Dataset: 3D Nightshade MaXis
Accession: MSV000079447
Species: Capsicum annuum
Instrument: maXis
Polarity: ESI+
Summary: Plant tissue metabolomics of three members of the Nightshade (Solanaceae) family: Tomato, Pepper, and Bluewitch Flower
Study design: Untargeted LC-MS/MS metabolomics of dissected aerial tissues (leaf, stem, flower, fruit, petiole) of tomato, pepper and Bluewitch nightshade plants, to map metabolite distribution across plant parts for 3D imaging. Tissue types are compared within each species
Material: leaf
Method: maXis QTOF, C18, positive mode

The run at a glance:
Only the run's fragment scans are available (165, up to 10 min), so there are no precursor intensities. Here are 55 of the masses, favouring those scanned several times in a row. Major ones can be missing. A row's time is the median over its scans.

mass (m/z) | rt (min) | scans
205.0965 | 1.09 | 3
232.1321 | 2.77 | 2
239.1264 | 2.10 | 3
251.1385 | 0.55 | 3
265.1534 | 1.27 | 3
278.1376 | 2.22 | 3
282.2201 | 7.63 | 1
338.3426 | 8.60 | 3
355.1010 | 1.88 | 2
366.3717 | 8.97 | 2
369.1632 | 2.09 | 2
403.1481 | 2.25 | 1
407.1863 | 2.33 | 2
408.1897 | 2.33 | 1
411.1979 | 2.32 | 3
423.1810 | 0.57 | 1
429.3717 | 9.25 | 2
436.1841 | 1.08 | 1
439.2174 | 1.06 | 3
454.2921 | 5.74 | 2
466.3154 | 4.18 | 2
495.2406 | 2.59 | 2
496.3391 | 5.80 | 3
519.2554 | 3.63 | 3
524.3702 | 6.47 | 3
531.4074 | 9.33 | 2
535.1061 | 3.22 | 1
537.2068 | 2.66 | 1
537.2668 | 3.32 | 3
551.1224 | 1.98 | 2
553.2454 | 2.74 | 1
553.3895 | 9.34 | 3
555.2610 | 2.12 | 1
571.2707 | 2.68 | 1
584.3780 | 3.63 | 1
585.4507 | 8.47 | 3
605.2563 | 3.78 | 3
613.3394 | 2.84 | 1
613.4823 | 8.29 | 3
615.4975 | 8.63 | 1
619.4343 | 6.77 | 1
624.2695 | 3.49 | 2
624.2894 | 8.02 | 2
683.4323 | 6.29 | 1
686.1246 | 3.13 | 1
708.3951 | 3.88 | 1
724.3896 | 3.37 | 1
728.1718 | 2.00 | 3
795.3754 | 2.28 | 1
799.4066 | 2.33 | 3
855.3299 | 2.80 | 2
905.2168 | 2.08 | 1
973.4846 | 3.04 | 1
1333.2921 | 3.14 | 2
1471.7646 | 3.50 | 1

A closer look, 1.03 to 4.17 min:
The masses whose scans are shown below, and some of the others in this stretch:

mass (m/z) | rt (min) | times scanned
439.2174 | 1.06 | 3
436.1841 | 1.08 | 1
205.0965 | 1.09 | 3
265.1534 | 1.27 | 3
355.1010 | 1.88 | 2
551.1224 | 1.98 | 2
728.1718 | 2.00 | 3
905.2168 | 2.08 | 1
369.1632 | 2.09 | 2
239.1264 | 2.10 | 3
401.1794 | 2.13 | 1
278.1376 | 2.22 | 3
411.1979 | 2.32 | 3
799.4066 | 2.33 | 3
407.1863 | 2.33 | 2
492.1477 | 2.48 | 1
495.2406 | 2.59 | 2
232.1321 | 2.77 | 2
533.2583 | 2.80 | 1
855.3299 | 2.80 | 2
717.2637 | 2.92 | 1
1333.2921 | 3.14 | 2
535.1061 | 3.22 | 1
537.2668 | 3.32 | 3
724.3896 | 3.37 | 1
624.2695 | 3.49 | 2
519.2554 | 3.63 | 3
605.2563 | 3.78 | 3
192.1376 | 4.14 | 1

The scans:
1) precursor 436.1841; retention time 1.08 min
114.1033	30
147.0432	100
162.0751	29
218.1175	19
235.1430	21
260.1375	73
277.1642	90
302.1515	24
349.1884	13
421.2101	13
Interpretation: Tentative formulas, best first: C17H31N3O8P+ 0.10. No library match.

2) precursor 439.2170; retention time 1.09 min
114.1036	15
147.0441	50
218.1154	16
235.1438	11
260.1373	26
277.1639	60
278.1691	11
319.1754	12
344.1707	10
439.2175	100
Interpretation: Ion C20H31N4O7+, likely [M+H]+ of C20H30N4O7; structure open. Class: Cinnamic acids and derivatives.
Assigned peaks: 439.2175 C20H31N4O7+ precursor | 344.1707 C16H26NO7+ | 235.1438 C13H19N2O2+ | 147.0441 C9H7O2+
Ranked candidates for C20H30N4O7 [M+H]+: N=C(NCCCCNC(=O)C=Cc1ccc(O)cc1)NC1OC(CO)C(O)C(O)C1O (in silico), p=0.15 | other, p=0.85

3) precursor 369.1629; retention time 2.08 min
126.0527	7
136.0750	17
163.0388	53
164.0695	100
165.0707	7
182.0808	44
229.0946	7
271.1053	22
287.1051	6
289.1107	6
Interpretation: Tentative formulas, best first: C15H26N2NaO7+ 0.12. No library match.

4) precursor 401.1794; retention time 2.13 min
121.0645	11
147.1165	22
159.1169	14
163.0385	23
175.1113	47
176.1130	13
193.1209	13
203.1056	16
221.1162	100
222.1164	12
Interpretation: Ion C19H29O9+, likely [M+H]+ of C19H28O9; structure open.
Assigned peaks: 221.1162 C13H17O3+ | 203.1056 C13H15O2+ | 193.1209 C12H17O2+ | 175.1113 C12H15O+ | 163.0385 C9H7O3+ | 159.1169 C12H15+ | 147.1165 C11H15+ | 121.0645 C8H9O+

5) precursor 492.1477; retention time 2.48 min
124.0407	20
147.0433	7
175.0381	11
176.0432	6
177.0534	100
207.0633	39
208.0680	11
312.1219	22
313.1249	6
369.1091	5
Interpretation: Ion C23H26NO11+, likely [M+H]+ of C23H25NO11; structure open. Class: Cinnamic acids and derivatives. A better scan would help confirm this.
Assigned peaks: 312.1219 C18H18NO4+ | 177.0534 C10H9O3+ | 175.0381 C10H7O3+ | 147.0433 C9H7O2+
Ranked candidates for C23H25NO11 [M+H]+: COc1cc(C=CC(=O)OCC2OC(OC(=O)c3cccnc3)C(O)C(O)C2O)cc(OC)c1O (in silico), p=0.19 | other, p=0.81

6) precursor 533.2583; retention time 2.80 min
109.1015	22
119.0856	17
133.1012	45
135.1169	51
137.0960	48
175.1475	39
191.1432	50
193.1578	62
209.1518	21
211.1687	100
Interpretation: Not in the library, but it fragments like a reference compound (CC1=CC(=O)CC(C)(C)C1CCC(C)OC1OC(COC2OCC(O)C(O)C2O)C(O)C(O)C1O) offset by +27.9949 = +CO. That gives C25H40O12 ([M+H]+). Treat the relationship as a lead only.
Assigned peaks: 211.1687 C13H23O2+ | 193.1578 C13H21O+ | 175.1475 C13H19+ | 137.0960 C9H13O+ | 135.1169 C10H15+ | 133.1012 C10H13+ | 119.0856 C9H11+ | 109.1015 C8H13+

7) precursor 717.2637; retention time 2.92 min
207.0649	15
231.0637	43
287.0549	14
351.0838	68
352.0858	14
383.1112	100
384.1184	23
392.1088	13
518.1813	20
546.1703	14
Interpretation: Ion C38H41N2O12+, likely [M+H]+ of C38H40N2O12; structure open.
Assigned peaks: 518.1813 C29H28NO8+ | 287.0549 C15H11O6+ | 231.0637 C13H11O4+ | 207.0649 C11H11O4+
Ranked candidates for C38H40N2O12 [M+H]+: COc1cc(C2c3c(cc(OC)c(O)c3OC)C=C(C(=O)NCC(O)c3ccc(O)cc3)C2C(=O)NCC(O)c2ccc(O)cc2)cc(OC)c1O (in silico), p=0.17 | COc1cc(C=C(C(=O)NCC(O)c2ccc(O)cc2)C(=Cc2cc(OC)c(O)c(OC)c2)C(=O)NCC(O)c2ccc(O)cc2)cc(OC)c1O (in silico), p=0.03 | other, p=0.80

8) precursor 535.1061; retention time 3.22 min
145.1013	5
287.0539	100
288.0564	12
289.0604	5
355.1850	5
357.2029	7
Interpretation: [M+H]+ of C24H22O14; a weak lead is Luteolin 7-O-(6''-malonylglucoside), O=C(O)CC(=O)OCC1OC(Oc2cc(O)c3c(=O)cc(-c4ccc(O)c(O)c4)oc3c2)C(O)C(O)C1O or something close to it. Class: Flavonoids.
Assigned peaks: 287.0539 C15H11O6+ | 145.1013 C11H13+
Ranked candidates for C24H22O14 [M+H]+: Luteolin 7-O-(6''-malonylglucoside), O=C(O)CC(=O)OCC1OC(Oc2cc(O)c3c(=O)cc(-c4ccc(O)c(O)c4)oc3c2)C(O)C(O)C1O, p=0.10 | other, p=0.90

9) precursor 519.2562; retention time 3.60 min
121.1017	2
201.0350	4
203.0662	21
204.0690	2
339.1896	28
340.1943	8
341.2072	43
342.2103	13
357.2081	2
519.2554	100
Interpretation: Ion C26H40NaO9+, likely [M+Na]+ of C26H40O9; structure open.
Assigned peaks: 519.2554 C26H40NaO9+ precursor | 357.2081 C22H29O4+ | 341.2072 C20H30NaO3+ | 203.0662 C10H12NaO3+ | 121.1017 C9H13+

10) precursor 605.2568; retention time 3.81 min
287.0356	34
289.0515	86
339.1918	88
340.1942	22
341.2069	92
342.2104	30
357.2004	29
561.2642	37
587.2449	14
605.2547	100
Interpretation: Ion C29H42NaO12+, likely [M+Na]+ of C29H42O12; structure open.
Assigned peaks: 605.2547 C29H42NaO12+ precursor | 587.2449 C29H40NaO11+ | 561.2642 C28H42NaO10+ | 341.2069 C20H30NaO3+ | 339.1918 C20H28NaO3+

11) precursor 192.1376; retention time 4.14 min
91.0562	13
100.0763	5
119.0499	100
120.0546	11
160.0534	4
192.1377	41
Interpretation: Composition C12H18NO+; not identified further. Class: Benzene and substituted derivatives.
Assigned peaks: 192.1377 C12H18NO+ precursor | 119.0499 C8H7O+ | 100.0763 C5H10NO+

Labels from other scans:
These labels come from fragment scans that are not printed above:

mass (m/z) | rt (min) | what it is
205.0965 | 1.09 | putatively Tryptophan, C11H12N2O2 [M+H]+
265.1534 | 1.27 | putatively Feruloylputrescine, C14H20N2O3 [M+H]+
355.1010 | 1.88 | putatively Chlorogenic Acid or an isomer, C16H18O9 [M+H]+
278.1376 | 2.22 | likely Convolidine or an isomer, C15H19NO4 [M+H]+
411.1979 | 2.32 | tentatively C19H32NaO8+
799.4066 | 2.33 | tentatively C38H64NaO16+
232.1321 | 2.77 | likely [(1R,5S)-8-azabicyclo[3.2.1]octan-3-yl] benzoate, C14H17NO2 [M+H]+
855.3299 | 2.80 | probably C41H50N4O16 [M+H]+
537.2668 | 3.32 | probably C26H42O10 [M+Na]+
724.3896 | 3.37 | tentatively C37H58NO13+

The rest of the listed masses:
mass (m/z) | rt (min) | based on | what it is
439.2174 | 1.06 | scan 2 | probably C20H30N4O7 [M+H]+
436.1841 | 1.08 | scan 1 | unlabelled
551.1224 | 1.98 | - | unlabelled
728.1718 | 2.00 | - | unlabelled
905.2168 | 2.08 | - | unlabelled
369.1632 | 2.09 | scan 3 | unlabelled
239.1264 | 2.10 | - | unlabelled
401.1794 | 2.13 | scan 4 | probably C19H28O9 [M+H]+
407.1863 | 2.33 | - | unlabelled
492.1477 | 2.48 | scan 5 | probably C23H25NO11 [M+H]+
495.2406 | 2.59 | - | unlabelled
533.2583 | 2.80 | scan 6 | probably C25H40O12 [M+H]+
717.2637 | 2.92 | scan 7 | probably C38H40N2O12 [M+H]+
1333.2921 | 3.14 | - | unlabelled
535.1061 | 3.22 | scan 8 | tentatively Luteolin 7-O-(6''-malonylglucoside) or an isomer, C24H22O14 [M+H]+
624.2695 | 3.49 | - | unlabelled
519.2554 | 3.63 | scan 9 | probably C26H40O9 [M+Na]+
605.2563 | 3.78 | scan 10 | probably C29H42O12 [M+Na]+
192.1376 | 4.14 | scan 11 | C12H18NO+